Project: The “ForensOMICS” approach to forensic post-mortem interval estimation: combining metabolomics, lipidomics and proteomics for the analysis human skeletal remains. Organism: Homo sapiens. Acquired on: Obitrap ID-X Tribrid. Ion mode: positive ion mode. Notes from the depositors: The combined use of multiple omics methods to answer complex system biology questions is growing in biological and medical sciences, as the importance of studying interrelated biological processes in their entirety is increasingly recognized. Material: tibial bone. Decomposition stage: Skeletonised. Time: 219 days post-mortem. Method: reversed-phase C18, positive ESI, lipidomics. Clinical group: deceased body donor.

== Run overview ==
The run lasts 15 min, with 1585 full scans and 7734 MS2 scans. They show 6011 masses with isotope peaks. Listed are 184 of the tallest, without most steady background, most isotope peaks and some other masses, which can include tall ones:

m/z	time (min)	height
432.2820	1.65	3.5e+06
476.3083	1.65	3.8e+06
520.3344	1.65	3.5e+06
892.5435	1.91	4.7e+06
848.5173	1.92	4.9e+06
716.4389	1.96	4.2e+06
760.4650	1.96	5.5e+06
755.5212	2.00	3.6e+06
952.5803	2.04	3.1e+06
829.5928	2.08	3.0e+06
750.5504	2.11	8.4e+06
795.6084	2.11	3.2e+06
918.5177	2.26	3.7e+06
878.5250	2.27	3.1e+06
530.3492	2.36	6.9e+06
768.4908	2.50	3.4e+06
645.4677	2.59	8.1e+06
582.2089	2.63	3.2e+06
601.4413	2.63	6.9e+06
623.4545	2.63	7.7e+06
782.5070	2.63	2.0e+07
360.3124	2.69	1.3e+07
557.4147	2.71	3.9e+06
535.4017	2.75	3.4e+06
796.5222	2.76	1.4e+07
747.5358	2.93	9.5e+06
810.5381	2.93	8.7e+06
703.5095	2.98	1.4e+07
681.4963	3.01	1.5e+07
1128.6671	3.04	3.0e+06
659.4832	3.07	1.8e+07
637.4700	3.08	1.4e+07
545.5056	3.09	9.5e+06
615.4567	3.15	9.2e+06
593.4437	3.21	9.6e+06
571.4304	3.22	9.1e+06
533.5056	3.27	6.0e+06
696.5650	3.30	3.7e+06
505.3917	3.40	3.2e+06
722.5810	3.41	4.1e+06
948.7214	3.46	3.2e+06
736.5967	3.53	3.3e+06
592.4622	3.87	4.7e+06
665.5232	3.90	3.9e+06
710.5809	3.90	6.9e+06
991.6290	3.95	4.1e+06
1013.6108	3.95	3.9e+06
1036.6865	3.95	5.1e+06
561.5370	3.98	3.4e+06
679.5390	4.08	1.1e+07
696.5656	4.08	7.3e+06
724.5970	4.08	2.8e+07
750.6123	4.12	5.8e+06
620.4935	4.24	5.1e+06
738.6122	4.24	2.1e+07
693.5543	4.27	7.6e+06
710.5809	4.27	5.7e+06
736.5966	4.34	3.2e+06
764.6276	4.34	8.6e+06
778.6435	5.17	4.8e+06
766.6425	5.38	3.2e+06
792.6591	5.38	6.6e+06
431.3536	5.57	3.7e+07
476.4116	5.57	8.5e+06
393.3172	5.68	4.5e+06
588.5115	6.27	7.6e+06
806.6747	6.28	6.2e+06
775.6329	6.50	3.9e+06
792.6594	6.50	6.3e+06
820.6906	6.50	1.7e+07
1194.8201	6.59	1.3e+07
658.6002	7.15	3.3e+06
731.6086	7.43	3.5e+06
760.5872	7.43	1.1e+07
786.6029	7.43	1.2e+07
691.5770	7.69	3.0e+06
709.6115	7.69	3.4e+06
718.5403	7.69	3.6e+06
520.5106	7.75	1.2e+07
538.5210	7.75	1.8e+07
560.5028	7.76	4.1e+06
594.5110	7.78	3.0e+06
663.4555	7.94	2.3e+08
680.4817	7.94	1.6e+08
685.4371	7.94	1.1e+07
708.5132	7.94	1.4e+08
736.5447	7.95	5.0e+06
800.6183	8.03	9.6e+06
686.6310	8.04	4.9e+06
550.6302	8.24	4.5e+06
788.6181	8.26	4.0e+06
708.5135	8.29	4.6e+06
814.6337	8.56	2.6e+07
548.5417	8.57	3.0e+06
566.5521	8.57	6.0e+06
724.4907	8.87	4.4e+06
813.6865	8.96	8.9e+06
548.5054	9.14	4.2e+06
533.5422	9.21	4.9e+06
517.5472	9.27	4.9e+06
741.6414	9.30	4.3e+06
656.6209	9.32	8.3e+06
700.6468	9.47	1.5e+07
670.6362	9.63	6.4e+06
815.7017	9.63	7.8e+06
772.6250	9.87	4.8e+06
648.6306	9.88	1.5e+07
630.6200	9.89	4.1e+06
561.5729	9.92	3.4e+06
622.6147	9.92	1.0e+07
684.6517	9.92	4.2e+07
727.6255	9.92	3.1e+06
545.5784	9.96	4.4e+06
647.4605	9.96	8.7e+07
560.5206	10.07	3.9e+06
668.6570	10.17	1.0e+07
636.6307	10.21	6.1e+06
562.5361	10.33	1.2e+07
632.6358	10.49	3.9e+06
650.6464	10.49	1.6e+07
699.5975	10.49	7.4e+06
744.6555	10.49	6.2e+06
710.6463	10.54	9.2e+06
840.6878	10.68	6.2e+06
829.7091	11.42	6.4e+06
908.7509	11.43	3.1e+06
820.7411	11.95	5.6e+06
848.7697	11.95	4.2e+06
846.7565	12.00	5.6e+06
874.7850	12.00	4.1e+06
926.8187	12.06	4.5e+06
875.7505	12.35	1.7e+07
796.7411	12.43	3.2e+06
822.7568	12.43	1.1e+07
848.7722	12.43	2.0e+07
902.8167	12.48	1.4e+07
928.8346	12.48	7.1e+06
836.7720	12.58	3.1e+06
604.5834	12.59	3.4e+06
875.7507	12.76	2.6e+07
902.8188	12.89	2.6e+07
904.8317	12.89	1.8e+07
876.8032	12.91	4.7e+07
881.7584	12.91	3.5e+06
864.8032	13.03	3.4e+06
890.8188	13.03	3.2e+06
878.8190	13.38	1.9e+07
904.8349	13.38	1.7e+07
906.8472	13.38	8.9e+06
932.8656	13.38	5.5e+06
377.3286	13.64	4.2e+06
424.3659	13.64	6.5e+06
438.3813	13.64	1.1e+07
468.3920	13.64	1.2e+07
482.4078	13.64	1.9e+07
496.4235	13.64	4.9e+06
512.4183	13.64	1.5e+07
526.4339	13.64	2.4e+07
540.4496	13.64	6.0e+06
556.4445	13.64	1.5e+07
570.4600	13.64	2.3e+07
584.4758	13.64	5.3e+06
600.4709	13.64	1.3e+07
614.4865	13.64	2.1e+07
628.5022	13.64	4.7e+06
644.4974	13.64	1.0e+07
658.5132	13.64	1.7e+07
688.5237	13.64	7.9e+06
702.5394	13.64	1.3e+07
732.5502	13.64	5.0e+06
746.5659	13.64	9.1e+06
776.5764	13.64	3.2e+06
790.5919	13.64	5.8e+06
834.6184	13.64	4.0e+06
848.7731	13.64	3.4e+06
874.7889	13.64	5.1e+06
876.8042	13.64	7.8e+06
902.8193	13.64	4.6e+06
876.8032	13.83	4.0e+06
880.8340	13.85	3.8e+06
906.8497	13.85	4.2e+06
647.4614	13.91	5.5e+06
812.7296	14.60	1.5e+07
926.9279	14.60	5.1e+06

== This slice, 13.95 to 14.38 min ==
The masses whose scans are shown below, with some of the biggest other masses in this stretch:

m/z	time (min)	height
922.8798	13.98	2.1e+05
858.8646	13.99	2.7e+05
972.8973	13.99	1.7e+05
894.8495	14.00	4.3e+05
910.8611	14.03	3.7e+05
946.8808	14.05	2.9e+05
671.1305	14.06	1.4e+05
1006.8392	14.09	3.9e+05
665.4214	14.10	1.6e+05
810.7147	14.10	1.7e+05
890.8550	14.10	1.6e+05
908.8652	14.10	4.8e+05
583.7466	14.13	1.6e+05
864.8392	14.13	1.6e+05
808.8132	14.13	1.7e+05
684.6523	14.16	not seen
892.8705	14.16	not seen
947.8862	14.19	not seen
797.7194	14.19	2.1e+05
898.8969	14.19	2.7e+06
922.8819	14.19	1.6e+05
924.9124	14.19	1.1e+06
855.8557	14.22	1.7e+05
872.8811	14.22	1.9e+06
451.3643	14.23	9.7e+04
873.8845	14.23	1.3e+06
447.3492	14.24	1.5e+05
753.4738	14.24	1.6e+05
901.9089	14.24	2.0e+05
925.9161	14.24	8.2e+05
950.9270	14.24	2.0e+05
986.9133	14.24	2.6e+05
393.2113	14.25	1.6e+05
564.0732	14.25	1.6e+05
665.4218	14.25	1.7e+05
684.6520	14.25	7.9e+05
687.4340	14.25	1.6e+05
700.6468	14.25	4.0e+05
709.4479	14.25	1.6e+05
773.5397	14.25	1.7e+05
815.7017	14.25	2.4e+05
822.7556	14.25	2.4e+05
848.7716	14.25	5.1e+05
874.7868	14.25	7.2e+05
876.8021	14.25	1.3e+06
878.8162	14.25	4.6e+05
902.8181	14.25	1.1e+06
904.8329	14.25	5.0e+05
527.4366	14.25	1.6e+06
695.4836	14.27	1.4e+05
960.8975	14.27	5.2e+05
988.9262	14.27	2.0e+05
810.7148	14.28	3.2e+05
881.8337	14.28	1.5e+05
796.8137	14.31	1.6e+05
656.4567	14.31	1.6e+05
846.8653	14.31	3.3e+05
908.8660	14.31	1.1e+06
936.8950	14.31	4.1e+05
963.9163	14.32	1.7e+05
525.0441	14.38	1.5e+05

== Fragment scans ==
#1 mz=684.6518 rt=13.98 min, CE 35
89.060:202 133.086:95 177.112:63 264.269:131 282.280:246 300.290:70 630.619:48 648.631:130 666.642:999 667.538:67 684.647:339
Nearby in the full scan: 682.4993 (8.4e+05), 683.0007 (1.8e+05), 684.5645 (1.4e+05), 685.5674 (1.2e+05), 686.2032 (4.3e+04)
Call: Ion C42H86NO5+, likely [M+H]+ of C42H85NO5; structure open. Confidence 0.94.
Annotated peaks: 684.647: precursor; 666.642: C42H84NO4+ loss of H2O; 648.631: C42H82NO3+ loss of 2 H2O; 630.619: C42H80NO2+ loss of 3 H2O; 300.290: C18H38NO2+; 282.280: C18H36NO+; 264.269: C18H34N+

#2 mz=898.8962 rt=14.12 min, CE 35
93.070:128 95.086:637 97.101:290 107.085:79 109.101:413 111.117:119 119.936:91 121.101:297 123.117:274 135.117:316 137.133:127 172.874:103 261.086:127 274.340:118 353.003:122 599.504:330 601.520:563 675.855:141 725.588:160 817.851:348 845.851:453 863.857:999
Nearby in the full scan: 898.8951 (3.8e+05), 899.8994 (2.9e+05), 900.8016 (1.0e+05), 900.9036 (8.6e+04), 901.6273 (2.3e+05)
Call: Ion C60H116NO3+, likely [M+NH4]+ of C60H112O3; structure open. Confidence 0.82.
Annotated peaks: 863.857: C60H111O2+ loss of H2O + NH3; 845.851: C60H109O+ loss of 2 H2O + NH3; 817.851: C59H109+; 137.133: C10H17+; 135.117: C10H15+; 123.117: C9H15+; 121.101: C9H13+; 111.117: C8H15+; 109.101: C8H13+; 107.085: C8H11+; 97.101: C7H13+; 95.086: C7H11+; 93.070: C7H9+

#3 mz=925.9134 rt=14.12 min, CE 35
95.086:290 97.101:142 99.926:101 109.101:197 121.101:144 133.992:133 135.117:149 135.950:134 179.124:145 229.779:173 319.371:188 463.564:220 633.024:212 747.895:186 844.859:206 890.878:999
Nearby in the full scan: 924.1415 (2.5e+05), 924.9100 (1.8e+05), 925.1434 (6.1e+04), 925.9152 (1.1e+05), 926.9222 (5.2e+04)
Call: By mass alone: 135.117 C10H15+, 121.101 C9H13+, 109.101 C8H13+, 97.101 C7H13+, 95.086 C7H11+. No formula scored well. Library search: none.

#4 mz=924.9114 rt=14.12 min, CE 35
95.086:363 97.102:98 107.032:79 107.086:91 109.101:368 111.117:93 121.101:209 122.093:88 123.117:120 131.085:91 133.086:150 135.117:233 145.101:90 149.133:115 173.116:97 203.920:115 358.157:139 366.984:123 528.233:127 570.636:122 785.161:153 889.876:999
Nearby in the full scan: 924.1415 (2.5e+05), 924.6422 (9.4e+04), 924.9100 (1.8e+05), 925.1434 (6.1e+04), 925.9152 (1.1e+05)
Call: By mass alone: 135.117 C10H15+, 123.117 C9H15+, 121.101 C9H13+, 111.117 C8H15+, 109.101 C8H13+, 107.086 C8H11+, 97.102 C7H13+, 95.086 C7H11+. No formula scored well. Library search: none.

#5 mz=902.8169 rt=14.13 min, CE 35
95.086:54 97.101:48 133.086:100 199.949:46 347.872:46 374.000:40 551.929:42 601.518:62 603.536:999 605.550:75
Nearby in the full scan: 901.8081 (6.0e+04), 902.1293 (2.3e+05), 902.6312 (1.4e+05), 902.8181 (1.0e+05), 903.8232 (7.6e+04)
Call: Ion C57H108NO6+, likely [M+NH4]+ of C57H104O6; structure open. Confidence 0.94. Likely class: Glycerolipids.
Annotated peaks: 605.550: C39H73O4+; 603.536: C39H71O4+; 601.518: C39H69O4+; 97.101: C7H13+; 95.086: C7H11+

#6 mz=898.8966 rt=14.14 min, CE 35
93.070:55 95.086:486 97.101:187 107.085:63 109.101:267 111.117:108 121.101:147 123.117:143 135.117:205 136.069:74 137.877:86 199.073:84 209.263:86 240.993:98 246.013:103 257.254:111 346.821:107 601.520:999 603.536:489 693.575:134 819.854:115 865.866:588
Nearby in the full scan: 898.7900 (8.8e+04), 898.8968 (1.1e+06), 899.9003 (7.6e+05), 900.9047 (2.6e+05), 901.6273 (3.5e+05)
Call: The ion is C60H116NO3+. This scan alone may not settle the call.

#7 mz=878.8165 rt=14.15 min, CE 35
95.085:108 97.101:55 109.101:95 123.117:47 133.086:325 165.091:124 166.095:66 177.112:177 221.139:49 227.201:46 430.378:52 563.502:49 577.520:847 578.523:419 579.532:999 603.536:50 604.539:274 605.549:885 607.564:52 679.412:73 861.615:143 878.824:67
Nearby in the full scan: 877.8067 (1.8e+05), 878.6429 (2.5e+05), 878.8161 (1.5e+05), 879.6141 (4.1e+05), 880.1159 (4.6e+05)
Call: Tentative composition C55H108NO6+. Confidence 0.87. Likely class: Glycerolipids. The spectrum may be mixed.
Annotated peaks: 878.824: precursor; 605.549: C39H73O4+; 577.520: C37H69O4+; 563.502: C36H67O4+; 227.201: C14H27O2+; 165.091: C10H13O2+; 123.117: C9H15+; 109.101: C8H13+; 97.101: C7H13+; 95.085: C7H11+

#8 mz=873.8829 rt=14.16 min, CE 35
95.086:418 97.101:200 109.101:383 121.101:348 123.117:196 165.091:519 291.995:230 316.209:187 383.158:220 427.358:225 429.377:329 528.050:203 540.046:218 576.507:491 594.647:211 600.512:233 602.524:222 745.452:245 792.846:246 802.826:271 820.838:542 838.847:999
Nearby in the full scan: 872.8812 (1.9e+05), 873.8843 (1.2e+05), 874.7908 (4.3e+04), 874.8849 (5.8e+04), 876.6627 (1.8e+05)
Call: Precursor loses H2O + NH3 to 838.847. By mass alone: 165.091 C10H13O2+, 123.117 C9H15+, 121.101 C9H13+, 109.101 C8H13+, 97.101 C7H13+, 95.086 C7H11+. No formula scored well. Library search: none.

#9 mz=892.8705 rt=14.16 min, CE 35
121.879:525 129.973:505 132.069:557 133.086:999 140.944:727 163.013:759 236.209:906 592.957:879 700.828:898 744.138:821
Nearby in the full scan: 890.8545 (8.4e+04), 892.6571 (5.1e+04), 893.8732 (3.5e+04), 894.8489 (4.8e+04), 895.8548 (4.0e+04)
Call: Tentative composition C57H114NO5+. This scan alone may not settle the call. Much of the strong signal is not assigned to this ion.

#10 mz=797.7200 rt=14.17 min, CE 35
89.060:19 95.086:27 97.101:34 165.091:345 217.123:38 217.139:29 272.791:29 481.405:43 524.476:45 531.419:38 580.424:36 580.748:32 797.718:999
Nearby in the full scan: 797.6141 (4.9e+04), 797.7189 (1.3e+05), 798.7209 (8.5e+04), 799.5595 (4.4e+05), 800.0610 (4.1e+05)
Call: By mass alone: 97.101 C7H13+, 95.086 C7H11+, 89.060 C4H9O2+. No formula scored well. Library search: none.

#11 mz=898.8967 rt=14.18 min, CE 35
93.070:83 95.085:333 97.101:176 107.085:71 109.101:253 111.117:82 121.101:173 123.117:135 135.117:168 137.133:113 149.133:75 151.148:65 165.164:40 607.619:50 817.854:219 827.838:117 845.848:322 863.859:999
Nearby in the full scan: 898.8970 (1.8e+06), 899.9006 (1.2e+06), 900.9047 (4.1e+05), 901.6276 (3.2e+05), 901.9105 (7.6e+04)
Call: Ion C60H116NO3+, likely [M+NH4]+ of C60H112O3; structure open. Confidence 0.85.
Annotated peaks: 863.859: C60H111O2+ loss of H2O + NH3; 845.848: C60H109O+ loss of 2 H2O + NH3; 827.838: C60H107+; 817.854: C59H109+; 165.164: C12H21+; 151.148: C11H19+; 149.133: C11H17+; 137.133: C10H17+; 135.117: C10H15+; 123.117: C9H15+; 121.101: C9H13+; 111.117: C8H15+; 109.101: C8H13+; 107.085: C8H11+; 97.101: C7H13+; 95.085: C7H11+; 93.070: C7H9+

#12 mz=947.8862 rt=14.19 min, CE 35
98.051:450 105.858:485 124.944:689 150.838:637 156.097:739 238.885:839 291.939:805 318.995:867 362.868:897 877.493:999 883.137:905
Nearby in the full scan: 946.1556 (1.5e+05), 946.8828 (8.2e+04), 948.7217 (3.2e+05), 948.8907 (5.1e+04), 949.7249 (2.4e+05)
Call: Tentative composition C60H116NO6+. What was isolated is the M+1 isotope of that ion.

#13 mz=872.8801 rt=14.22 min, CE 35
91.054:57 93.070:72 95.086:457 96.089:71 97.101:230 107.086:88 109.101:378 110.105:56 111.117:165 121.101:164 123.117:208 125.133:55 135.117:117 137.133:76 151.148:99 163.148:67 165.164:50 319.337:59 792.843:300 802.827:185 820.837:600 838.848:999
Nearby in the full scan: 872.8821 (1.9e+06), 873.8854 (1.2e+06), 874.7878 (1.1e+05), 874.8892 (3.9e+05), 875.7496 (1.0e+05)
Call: By mass alone: 163.148 C12H19+, 151.148 C11H19+, 137.133 C10H17+, 135.117 C10H15+, 125.133 C9H17+, 123.117 C9H15+, 121.101 C9H13+, 111.117 C8H15+, 109.101 C8H13+, 107.086 C8H11+, 97.101 C7H13+, 95.086 C7H11+, 93.070 C7H9+, 91.054 C7H7+. No formula scored well. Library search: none.

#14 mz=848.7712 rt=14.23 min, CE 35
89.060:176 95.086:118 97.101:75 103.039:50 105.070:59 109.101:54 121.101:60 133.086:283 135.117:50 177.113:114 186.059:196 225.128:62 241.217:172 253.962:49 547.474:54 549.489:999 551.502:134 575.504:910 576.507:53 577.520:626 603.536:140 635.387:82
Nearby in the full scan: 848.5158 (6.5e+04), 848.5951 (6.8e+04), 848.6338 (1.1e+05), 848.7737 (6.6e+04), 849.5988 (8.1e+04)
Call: Tentative composition C53H102NO6+.
Annotated peaks: 603.536: C39H71O4+; 577.520: C37H69O4+; 575.504: C37H67O4+; 549.489: C35H65O4+; 547.474: C35H63O4+; 241.217: C15H29O2+; 225.128: C16H17O+; 135.117: C10H15+; 121.101: C9H13+; 109.101: C8H13+; 105.070: C8H9+; 103.039: C4H7O3+; 97.101: C7H13+; 95.086: C7H11+

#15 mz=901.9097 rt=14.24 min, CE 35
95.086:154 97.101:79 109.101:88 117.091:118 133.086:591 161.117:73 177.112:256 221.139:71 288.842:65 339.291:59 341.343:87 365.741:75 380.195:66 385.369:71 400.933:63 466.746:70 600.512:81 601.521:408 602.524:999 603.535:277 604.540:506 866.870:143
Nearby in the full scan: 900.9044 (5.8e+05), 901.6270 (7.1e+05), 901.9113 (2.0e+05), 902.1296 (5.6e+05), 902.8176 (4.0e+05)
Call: By mass alone: 161.117 C8H17O3+, 117.091 C6H13O2+, 109.101 C8H13+, 97.101 C7H13+, 95.086 C7H11+. No formula scored well. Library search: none. The spectrum may be mixed.

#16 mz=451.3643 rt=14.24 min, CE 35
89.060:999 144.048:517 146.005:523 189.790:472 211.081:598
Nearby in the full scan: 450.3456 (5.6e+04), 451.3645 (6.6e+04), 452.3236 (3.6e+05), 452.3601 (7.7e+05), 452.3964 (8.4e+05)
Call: Tentative composition C24H51O7+. Another ion of the same compound would help confirm this. Confidence 0.81.
Annotated peaks: 211.081: C7H15O7+

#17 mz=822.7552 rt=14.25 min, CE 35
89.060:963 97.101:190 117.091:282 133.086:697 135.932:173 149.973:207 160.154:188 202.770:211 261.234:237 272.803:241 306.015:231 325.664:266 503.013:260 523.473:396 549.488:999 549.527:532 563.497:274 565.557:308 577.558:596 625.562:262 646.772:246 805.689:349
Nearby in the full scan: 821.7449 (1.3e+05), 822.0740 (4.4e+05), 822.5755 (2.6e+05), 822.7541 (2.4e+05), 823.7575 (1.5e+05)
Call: Tentative composition C51H100NO6+. The spectrum may be mixed.
Annotated peaks: 577.558: C38H73O3+; 565.557: C37H73O3+; 549.488: C35H65O4+; 523.473: C33H63O4+; 117.091: C6H13O2+; 97.101: C7H13+

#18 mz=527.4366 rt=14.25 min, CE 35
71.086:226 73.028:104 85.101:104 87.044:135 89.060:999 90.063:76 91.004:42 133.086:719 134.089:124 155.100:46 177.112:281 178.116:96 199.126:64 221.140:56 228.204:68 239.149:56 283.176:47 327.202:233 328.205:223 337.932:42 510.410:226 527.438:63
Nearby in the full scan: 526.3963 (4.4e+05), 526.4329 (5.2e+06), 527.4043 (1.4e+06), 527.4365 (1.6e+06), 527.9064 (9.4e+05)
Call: Ion C27H60NO8+, likely [M+NH4]+ of C27H56O8; structure open. Confidence 0.86. Likely class: Organooxygen compounds. What was isolated is the M+1 isotope of that ion. The spectrum may be mixed.

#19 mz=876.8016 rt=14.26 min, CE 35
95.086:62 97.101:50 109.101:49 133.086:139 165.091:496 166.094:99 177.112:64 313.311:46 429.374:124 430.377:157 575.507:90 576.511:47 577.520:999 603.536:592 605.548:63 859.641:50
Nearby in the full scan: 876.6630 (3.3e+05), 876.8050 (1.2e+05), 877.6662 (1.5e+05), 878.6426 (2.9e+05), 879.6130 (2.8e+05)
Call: Ion C55H106NO6+, likely [M+NH4]+ of C55H102O6; structure open. Confidence 0.98.
Annotated peaks: 603.536: C39H71O4+; 577.520: C37H69O4+; 429.374: C29H49O2+; 313.311: C20H41O2+; 165.091: C10H13O2+; 109.101: C8H13+; 97.101: C7H13+; 95.086: C7H11+

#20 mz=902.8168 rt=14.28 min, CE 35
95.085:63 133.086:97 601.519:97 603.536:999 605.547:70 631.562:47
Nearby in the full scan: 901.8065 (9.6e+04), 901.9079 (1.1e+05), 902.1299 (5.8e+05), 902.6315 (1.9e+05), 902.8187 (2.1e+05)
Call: Tentative composition C57H108NO6+.
Annotated peaks: 603.536: C39H71O4+; 601.519: C39H69O4+; 95.085: C7H11+

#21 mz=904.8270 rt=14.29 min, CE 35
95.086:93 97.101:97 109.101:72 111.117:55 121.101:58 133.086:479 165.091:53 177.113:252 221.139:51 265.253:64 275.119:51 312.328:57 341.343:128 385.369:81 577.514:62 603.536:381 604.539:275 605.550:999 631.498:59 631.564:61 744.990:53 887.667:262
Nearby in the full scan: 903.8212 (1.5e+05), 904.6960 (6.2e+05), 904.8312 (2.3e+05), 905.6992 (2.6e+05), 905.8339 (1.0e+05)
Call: Tentative composition C57H108NO6+. The spectrum may be mixed.

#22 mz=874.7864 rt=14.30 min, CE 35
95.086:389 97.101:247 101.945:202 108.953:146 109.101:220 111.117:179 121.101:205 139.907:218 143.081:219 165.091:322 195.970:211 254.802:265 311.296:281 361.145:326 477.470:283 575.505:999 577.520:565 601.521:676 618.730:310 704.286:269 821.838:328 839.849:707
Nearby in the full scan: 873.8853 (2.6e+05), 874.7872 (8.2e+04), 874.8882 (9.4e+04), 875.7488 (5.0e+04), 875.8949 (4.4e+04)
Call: Tentative composition C55H104NO6+.
Annotated peaks: 601.521: C39H69O4+; 577.520: C37H69O4+; 575.505: C37H67O4+; 311.296: C20H39O2+; 165.091: C10H13O2+; 121.101: C9H13+; 111.117: C8H15+; 109.101: C8H13+; 97.101: C7H13+; 95.086: C7H11+

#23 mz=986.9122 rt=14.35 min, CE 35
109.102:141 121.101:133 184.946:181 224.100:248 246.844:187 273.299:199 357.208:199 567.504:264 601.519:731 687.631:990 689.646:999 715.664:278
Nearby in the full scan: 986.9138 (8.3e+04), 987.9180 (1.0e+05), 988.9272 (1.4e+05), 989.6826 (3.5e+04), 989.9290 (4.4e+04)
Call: Lipid: TG 60:3 (C63H116O6, [M+NH4]+).
Annotated peaks: 689.646: C45H85O4+; 687.631: C45H83O4+; 601.519: C39H69O4+; 121.101: C9H13+; 109.102: C8H13+

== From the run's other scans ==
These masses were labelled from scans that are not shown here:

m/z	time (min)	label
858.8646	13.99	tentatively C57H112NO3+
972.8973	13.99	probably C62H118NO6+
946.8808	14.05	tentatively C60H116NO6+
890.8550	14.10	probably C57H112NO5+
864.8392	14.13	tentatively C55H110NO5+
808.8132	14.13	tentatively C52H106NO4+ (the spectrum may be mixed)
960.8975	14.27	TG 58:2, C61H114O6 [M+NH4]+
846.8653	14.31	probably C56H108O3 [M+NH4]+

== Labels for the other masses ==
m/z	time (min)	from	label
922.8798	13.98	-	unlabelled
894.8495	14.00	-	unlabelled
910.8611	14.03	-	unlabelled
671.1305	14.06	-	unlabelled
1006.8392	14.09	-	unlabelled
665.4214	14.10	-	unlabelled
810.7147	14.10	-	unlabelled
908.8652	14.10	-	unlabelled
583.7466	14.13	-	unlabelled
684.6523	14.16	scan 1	probably C42H85NO5 [M+H]+ (not in the survey scan, so doubtful)
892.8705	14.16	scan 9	tentatively C57H114NO5+ (the spectrum may be mixed) (not in the survey scan, so doubtful)
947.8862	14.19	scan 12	perhaps an isotope peak of C60H116NO6+ (not in the survey scan, so doubtful)
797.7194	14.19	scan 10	unlabelled
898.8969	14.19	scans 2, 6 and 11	probably C60H112O3 [M+NH4]+
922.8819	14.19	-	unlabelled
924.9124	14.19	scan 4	unlabelled
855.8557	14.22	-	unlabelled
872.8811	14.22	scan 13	unlabelled
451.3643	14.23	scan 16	tentatively C24H51O7+
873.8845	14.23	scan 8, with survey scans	probably an isotope peak of 872.8811
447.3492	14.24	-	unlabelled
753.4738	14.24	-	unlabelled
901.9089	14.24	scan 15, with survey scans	probably an isotope peak of 898.8969
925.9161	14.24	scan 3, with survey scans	probably an isotope peak of 924.9124
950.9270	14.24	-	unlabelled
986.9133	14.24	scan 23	TG 60:3, C63H116O6 [M+NH4]+
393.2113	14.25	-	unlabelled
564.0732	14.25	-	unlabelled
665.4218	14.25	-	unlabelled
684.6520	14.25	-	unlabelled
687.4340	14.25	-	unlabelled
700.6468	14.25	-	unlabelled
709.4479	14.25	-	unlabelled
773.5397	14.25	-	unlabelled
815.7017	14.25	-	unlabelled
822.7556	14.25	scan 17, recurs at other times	tentatively C51H100NO6+ (the spectrum may be mixed) (perhaps background, or a peak's tail)
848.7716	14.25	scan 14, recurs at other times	tentatively C53H102NO6+ (perhaps background, or a peak's tail)
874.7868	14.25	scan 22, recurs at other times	tentatively C55H104NO6+ (perhaps background, or a peak's tail)
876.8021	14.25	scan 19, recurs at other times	probably C55H102O6 [M+NH4]+ (perhaps background, or a peak's tail)
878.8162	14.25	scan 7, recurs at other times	tentatively C55H108NO6+ (the spectrum may be mixed) (perhaps background, or a peak's tail)
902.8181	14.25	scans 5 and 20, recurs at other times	probably C57H104O6 [M+NH4]+ (perhaps background, or a peak's tail)
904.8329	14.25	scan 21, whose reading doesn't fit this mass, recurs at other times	unlabelled (perhaps background, or a peak's tail)
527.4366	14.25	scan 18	perhaps an isotope peak of C27H60NO8+
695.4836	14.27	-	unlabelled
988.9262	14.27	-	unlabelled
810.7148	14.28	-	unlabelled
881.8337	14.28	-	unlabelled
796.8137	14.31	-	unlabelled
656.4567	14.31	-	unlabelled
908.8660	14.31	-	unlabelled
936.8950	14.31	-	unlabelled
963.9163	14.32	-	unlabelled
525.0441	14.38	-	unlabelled